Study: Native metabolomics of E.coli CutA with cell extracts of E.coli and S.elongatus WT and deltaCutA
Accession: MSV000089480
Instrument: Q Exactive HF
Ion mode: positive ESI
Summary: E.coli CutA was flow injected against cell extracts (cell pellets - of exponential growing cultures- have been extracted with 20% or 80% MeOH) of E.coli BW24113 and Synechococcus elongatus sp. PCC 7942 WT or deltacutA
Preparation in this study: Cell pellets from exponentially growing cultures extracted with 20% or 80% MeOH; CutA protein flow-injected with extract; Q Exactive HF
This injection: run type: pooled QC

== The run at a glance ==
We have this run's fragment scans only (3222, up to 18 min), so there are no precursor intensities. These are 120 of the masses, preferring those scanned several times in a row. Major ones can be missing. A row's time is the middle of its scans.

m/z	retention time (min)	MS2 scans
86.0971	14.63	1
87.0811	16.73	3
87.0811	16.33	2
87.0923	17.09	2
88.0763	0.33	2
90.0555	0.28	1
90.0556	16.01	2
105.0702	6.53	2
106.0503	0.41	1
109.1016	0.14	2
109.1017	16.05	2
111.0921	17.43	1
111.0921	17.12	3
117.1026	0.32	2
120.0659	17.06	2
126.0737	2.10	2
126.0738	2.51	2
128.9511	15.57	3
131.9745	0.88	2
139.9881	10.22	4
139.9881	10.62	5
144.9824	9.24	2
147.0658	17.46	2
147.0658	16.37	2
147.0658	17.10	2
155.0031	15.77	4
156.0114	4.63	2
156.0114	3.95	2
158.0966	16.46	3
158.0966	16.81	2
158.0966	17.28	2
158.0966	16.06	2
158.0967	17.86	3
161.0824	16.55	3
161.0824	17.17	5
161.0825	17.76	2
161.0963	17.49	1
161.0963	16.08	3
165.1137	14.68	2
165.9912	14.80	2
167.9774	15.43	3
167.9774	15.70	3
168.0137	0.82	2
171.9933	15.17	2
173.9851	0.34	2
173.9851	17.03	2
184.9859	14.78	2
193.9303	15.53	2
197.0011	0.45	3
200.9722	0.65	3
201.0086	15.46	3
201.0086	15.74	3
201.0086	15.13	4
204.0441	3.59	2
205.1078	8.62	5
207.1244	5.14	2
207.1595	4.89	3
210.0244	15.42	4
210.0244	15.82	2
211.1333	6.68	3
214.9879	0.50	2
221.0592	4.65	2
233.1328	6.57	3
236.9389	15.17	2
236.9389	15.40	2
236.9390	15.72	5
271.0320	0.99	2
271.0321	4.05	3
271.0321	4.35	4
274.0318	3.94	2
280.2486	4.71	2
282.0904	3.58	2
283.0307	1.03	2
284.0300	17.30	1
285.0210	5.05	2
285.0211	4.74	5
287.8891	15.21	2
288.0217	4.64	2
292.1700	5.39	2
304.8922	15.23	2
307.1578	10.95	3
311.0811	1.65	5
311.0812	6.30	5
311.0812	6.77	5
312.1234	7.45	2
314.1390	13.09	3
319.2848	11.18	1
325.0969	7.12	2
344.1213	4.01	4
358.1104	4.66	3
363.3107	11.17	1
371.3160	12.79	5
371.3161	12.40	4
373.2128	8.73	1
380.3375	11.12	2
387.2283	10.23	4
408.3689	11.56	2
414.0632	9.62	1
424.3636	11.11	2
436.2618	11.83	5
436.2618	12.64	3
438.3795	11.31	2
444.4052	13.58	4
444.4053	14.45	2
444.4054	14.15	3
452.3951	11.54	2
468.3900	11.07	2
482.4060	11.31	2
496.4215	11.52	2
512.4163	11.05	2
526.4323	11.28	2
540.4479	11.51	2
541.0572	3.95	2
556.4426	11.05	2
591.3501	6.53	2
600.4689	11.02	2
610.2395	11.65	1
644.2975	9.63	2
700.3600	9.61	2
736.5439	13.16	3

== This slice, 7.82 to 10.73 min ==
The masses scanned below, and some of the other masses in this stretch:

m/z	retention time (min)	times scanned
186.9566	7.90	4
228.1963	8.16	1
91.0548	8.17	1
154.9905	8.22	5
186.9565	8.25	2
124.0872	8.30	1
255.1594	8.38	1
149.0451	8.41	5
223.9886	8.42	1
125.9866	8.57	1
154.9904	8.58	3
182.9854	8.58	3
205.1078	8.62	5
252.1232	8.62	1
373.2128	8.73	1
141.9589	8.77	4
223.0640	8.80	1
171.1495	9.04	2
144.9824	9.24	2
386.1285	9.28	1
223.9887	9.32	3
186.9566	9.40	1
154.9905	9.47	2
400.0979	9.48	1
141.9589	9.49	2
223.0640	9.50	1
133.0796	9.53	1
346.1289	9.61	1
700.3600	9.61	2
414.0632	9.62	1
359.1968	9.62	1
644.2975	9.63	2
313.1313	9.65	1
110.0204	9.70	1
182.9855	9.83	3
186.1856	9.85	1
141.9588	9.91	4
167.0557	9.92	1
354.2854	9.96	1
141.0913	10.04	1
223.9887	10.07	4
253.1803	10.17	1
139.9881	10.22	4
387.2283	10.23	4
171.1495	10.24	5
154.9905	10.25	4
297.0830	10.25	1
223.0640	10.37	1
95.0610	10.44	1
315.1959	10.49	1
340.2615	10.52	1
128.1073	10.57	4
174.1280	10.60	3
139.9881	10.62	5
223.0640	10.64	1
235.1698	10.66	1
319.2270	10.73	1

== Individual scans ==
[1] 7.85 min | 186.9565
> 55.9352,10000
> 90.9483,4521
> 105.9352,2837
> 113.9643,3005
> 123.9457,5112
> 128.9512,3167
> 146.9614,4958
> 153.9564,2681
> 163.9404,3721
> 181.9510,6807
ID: Likely inorganic or metal-containing ion.

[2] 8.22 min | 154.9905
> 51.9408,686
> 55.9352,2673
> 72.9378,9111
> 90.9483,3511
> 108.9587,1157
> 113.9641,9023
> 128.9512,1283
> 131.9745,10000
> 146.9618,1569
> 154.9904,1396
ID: Likely inorganic or metal-containing ion.

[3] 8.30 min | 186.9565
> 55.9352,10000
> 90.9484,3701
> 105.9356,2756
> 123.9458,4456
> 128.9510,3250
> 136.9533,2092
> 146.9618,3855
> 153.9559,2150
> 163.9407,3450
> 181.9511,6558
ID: Likely inorganic or metal-containing ion.

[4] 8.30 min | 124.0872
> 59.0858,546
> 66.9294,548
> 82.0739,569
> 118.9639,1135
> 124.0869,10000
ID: Tentative composition C6H10N3+.

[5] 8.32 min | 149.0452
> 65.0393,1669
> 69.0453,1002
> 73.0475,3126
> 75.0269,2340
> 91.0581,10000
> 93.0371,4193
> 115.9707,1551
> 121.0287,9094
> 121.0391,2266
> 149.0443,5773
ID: No annotation.

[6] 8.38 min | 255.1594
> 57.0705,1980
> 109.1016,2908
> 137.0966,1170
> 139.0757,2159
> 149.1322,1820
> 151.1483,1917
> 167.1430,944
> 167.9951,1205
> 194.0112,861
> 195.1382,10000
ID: C14H23O4+; most likely C14H22O4 as [M+H]+. No structure assigned.
Peak formulas, by exact mass:
57.0705: C4H9+ (C10H14O4 lost)
109.1016: C8H13+ (C6H10O4 lost)
137.0966: C9H13O+ (C5H10O3 lost)
139.0757: C8H11O2+ (C6H12O2 lost)
149.1322: C11H17+ (C3H6O4 lost)
151.1483: C11H19+ (C3H4O4 lost)
167.1430: C11H19O+ (C3H4O3 lost)
195.1382: C12H19O2+ (C2H4O2 lost)

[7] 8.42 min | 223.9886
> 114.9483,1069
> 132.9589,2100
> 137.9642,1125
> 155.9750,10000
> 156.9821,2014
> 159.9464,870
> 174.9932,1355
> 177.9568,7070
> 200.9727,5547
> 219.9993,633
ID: Likely inorganic or metal-containing ion.

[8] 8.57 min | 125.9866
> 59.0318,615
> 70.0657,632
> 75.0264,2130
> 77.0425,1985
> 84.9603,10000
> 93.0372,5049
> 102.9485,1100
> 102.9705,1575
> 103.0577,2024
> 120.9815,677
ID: Likely calcium adduct ion: CaC3H4NO2+. This scan alone may not settle the call.

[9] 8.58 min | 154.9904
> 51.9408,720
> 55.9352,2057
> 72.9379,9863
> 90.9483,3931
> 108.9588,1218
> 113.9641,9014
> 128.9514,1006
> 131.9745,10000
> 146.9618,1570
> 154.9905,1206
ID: Likely inorganic or metal-containing ion.

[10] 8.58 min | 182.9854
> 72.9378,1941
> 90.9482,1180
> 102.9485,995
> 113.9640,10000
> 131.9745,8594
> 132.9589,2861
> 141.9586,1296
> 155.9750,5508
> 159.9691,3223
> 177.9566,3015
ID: Likely inorganic or metal-containing ion.

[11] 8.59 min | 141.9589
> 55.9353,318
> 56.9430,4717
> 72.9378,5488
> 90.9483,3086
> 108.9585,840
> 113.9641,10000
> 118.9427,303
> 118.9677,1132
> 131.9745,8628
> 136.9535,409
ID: Likely inorganic or metal-containing ion.

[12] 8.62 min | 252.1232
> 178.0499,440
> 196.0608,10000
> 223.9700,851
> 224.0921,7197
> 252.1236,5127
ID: [M+H]+ of C13H17NO4, probably CCOC(=O)c1cc(C(=O)OCC)c(C)nc1C.
Peak formulas, by exact mass:
178.0499: C9H8NO3+ (C4H10O lost)
196.0608: C9H10NO4+ (C4H8 lost)
224.0921: C11H14NO4+ (C2H4 lost)
252.1236: C13H18NO4+ precursor
Ranked candidates for C13H17NO4 [M+H]+:
CCOC(=O)c1cc(C(=O)OCC)c(C)nc1C: 73%
diethyl 2-ethylpyridine-3,5-dicarboxylate, CCOC(=O)c1cnc(CC)c(C(=O)OCC)c1: 8%
something else: 19%

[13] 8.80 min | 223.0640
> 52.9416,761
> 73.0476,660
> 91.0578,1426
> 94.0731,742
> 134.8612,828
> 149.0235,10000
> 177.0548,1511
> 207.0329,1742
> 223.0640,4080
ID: Likely calcium adduct ion: CaC10H15O3+.

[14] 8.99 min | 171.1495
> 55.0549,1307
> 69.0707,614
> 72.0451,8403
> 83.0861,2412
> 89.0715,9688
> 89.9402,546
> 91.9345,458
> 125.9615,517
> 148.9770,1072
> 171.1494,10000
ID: C9H19N2O+; most likely C9H18N2O as [M+H]+. No structure assigned.
Peak formulas, by exact mass:
55.0549: C4H7+ (C5H12N2O lost)
69.0707: C5H9+ (C4H10N2O lost)
72.0451: C3H6NO+ (C6H13N lost)
83.0861: C6H11+ (C3H8N2O lost)
89.0715: C3H9N2O+ (C6H10 lost)
171.1494: C9H19N2O+ precursor
Ranked candidates for C9H18N2O [M+H]+:
3-Cyclohexyl-1,1-dimethylurea, CN(C)C(=O)NC1CCCCC1: 28%
something else: 72%

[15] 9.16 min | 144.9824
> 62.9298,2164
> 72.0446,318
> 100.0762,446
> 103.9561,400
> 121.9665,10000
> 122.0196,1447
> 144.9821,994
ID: Likely inorganic or metal-containing ion.

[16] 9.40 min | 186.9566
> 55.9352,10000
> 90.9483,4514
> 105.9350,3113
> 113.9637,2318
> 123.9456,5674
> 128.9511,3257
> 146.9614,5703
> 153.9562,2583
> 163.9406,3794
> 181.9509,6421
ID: Likely inorganic or metal-containing ion.

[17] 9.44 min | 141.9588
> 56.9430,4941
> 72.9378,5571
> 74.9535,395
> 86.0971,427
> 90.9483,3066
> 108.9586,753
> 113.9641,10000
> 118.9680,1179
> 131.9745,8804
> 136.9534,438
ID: Likely inorganic or metal-containing ion.

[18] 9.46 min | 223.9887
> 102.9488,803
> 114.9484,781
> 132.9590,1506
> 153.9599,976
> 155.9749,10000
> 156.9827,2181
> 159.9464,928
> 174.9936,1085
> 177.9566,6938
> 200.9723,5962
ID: Likely inorganic or metal-containing ion.

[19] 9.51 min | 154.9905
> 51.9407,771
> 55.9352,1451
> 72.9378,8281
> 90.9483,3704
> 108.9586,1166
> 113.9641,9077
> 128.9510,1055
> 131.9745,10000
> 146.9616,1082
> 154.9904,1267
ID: Likely inorganic or metal-containing ion.

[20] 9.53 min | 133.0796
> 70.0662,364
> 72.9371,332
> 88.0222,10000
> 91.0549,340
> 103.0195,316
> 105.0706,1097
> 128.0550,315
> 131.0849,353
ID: Tentative composition C5H13N2S+. This spectrum alone may not be enough to confirm it.
Peak formulas, by exact mass:
88.0222: C3H6NS+ (C2H7N lost)
Ranked candidates for C5H12N2S [M+H]+:
Tetramethylthiourea, CN(C)C(=S)N(C)C: 52%
something else: 48%

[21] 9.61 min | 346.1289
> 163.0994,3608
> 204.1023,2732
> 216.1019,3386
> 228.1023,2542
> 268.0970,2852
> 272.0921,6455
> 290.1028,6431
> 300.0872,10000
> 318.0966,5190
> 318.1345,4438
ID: Tentative composition C18H20NO6+.
Peak formulas, by exact mass:
163.0994: C10H13NO+•
204.1023: C12H14NO2+ (C6H6O4 lost)
216.1019: C13H14NO2+ (C5H6O4 lost)
228.1023: C14H14NO2+ (C4H6O4 lost)
268.0970: C16H14NO3+ (C2H6O3 lost)
272.0921: C15H14NO4+ (C3H6O2 lost)
290.1028: C15H16NO5+ (C3H4O lost)
300.0872: C16H14NO5+ (C2H6O lost)
318.1345: C17H20NO5+ (CO lost)

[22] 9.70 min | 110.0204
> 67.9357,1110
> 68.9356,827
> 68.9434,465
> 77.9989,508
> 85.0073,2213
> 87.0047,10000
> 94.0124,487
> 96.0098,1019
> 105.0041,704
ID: Likely inorganic or metal-containing ion.

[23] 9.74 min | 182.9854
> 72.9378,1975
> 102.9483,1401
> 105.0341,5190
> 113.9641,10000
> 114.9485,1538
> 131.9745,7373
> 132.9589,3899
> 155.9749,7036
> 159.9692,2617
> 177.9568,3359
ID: Likely inorganic or metal-containing ion.

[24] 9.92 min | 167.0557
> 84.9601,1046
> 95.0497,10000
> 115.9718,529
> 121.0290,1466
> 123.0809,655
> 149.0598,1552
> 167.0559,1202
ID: Unassigned.

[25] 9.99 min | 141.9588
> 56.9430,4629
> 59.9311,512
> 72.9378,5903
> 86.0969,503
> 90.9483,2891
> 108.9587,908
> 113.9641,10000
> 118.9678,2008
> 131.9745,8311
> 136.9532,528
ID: Likely inorganic or metal-containing ion.

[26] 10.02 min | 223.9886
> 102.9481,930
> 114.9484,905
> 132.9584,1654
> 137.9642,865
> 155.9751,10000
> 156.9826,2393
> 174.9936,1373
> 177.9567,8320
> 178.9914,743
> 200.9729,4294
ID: Likely inorganic or metal-containing ion.

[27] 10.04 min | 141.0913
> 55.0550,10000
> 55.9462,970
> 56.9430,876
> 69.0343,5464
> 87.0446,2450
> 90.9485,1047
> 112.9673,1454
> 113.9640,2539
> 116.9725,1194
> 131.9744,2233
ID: Tentative composition C8H13O2+. This spectrum alone may not be enough to confirm it.
Peak formulas, by exact mass:
55.0550: C4H7+ (C4H6O2 lost)
69.0343: C4H5O+ (C4H8O lost)
87.0446: C4H7O2+ (C4H6 lost)

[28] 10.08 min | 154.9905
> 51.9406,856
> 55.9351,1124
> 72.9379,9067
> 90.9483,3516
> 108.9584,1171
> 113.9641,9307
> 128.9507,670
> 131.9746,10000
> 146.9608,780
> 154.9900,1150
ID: Likely inorganic or metal-containing ion.

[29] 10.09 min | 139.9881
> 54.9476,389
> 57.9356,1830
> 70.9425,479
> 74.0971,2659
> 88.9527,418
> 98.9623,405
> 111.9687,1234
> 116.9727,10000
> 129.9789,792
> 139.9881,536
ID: Likely inorganic or metal-containing ion.

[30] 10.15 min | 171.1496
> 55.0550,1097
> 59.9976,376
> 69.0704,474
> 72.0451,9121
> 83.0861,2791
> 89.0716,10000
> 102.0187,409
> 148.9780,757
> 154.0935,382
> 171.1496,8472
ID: C9H19N2O+; most likely C9H18N2O as [M+H]+. No structure assigned.
Peak formulas, by exact mass:
55.0550: C4H7+ (C5H12N2O lost)
69.0704: C5H9+ (C4H10N2O lost)
72.0451: C3H6NO+ (C6H13N lost)
83.0861: C6H11+ (C3H8N2O lost)
89.0716: C3H9N2O+ (C6H10 lost)
171.1496: C9H19N2O+ precursor
Ranked candidates for C9H18N2O [M+H]+:
3-Cyclohexyl-1,1-dimethylurea, CN(C)C(=O)NC1CCCCC1: 28%
something else: 72%

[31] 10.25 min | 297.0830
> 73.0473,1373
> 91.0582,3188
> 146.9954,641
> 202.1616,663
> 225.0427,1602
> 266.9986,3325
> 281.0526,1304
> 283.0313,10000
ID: Likely iron adduct ion: FeC10H25O4S+.

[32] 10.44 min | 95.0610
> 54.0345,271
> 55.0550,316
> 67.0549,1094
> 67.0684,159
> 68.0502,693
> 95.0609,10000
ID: C5H7N2+; most likely C5H6N2 as [M+H]+. No structure assigned.
Peak formulas, by exact mass:
54.0345: C3H4N+ (C2H3N lost)
55.0550: C4H7+ (CN2 lost)
68.0502: C4H6N+ (HCN lost)
95.0609: C5H7N2+ precursor
Ranked candidates for C5H6N2 [M+H]+:
2-methylpyrazine, Cc1cnccn1: 25%
2-methyl-2,3-diazabicyclo[3.1.0]hexa-1(5),3-diene, Cn1ncc2c1C2: 3%
something else: 72%

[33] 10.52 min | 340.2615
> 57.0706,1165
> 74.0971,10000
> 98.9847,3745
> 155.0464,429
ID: No confident match or formula.

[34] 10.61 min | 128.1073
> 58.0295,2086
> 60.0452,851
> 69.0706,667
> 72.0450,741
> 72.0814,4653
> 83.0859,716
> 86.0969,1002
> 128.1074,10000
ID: Composition C7H14NO+; not identified further.
Peak formulas, by exact mass:
58.0295: C2H4NO+ (C5H10 lost)
60.0452: C2H6NO+ (C5H8 lost)
69.0706: C5H9+ (C2H5NO lost)
72.0450: C3H6NO+ (C4H8 lost)
72.0814: C4H10N+ (C3H4O lost)
83.0859: C6H11+ (CH3NO lost)
86.0969: C5H12N+ (C2H2O lost)
128.1074: C7H14NO+ precursor

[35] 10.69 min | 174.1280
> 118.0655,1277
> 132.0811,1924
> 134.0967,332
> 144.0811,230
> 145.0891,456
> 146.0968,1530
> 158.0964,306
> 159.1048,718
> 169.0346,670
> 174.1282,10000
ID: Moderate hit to 2,2,4-Trimethyl-1,2-dihydroquinoline, CC1=CC(C)(C)Nc2ccccc21; C12H15N as [M+H]+. The formula is firmer than the structure.
Peak formulas, by exact mass:
118.0655: C8H8N+ (C4H8 lost)
132.0811: C9H10N+ (C3H6 lost)
144.0811: C10H10N+ (C2H6 lost)
145.0891: C10H11N+•
158.0964: C11H12N+ (CH4 lost)
159.1048: C11H13N+•
174.1282: C12H16N+ precursor

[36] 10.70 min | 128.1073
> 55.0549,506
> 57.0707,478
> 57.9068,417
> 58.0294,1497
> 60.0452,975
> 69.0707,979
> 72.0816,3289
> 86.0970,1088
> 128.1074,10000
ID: Composition C7H14NO+; not identified further.
Peak formulas, by exact mass:
55.0549: C4H7+ (C3H7NO lost)
57.0707: C4H9+ (C3H5NO lost)
58.0294: C2H4NO+ (C5H10 lost)
60.0452: C2H6NO+ (C5H8 lost)
69.0707: C5H9+ (C2H5NO lost)
72.0816: C4H10N+ (C3H4O lost)
86.0970: C5H12N+ (C2H2O lost)
128.1074: C7H14NO+ precursor

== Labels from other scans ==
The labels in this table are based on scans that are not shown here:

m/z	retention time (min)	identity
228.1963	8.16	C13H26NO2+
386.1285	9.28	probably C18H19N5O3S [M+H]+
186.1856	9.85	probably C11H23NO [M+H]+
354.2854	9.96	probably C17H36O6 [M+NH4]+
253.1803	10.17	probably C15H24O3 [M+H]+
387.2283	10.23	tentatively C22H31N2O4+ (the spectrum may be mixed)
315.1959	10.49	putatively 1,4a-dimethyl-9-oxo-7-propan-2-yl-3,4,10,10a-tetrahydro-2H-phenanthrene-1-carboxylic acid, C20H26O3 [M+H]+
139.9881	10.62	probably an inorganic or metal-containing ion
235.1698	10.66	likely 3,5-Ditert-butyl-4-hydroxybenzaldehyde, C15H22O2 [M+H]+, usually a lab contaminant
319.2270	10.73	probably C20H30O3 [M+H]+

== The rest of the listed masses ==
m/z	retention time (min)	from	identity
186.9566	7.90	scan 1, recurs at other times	probably an inorganic or metal-containing ion (perhaps background, or a peak's tail)
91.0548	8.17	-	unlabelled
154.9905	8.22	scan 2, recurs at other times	probably an inorganic or metal-containing ion (perhaps background, or a peak's tail)
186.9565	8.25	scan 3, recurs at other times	probably an inorganic or metal-containing ion (perhaps background, or a peak's tail)
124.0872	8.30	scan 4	tentatively C6H10N3+
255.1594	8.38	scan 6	probably C14H22O4 [M+H]+
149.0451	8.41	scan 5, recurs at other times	unlabelled (perhaps background, or a peak's tail)
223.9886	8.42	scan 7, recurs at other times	probably an inorganic or metal-containing ion (perhaps background, or a peak's tail)
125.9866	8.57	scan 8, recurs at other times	probably a calcium adduct ion (perhaps background, or a peak's tail)
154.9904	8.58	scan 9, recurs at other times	probably an inorganic or metal-containing ion (perhaps background, or a peak's tail)
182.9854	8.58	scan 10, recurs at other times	probably an inorganic or metal-containing ion (perhaps background, or a peak's tail)
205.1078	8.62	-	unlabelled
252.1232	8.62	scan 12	likely CCOC(=O)c1cc(C(=O)OCC)c(C)nc1C, C13H17NO4 [M+H]+
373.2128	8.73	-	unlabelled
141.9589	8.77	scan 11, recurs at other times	probably an inorganic or metal-containing ion (perhaps background, or a peak's tail)
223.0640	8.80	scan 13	probably a calcium adduct ion
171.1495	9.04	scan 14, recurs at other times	probably C9H18N2O [M+H]+ (perhaps background, or a peak's tail)
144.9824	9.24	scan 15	probably an inorganic or metal-containing ion
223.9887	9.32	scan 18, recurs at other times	probably an inorganic or metal-containing ion (perhaps background, or a peak's tail)
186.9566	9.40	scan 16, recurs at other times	probably an inorganic or metal-containing ion (perhaps background, or a peak's tail)
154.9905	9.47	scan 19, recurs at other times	probably an inorganic or metal-containing ion (perhaps background, or a peak's tail)
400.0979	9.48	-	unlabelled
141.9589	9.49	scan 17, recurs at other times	probably an inorganic or metal-containing ion (perhaps background, or a peak's tail)
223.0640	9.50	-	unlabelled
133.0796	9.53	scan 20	tentatively C5H13N2S+
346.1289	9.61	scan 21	tentatively C18H20NO6+
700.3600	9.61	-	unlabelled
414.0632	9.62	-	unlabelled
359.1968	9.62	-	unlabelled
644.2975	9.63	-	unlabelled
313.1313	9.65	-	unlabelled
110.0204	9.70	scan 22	probably an inorganic or metal-containing ion
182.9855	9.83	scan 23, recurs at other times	probably an inorganic or metal-containing ion (perhaps background, or a peak's tail)
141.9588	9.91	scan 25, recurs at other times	probably an inorganic or metal-containing ion (perhaps background, or a peak's tail)
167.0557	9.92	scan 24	unlabelled
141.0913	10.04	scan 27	tentatively C8H13O2+
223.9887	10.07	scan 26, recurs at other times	probably an inorganic or metal-containing ion (perhaps background, or a peak's tail)
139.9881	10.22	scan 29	probably an inorganic or metal-containing ion
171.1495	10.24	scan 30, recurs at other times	probably C9H18N2O [M+H]+ (perhaps background, or a peak's tail)
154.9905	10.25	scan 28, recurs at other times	probably an inorganic or metal-containing ion (perhaps background, or a peak's tail)
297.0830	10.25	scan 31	probably an iron adduct ion
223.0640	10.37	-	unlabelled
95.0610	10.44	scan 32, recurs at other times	probably C5H6N2 [M+H]+ (perhaps background, or a peak's tail)
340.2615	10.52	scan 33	unlabelled
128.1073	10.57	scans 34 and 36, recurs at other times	C7H14NO+ (perhaps background, or a peak's tail)
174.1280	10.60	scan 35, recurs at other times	tentatively 2,2,4-Trimethyl-1,2-dihydroquinoline or an isomer, C12H15N [M+H]+, usually a lab contaminant (perhaps background, or a peak's tail)
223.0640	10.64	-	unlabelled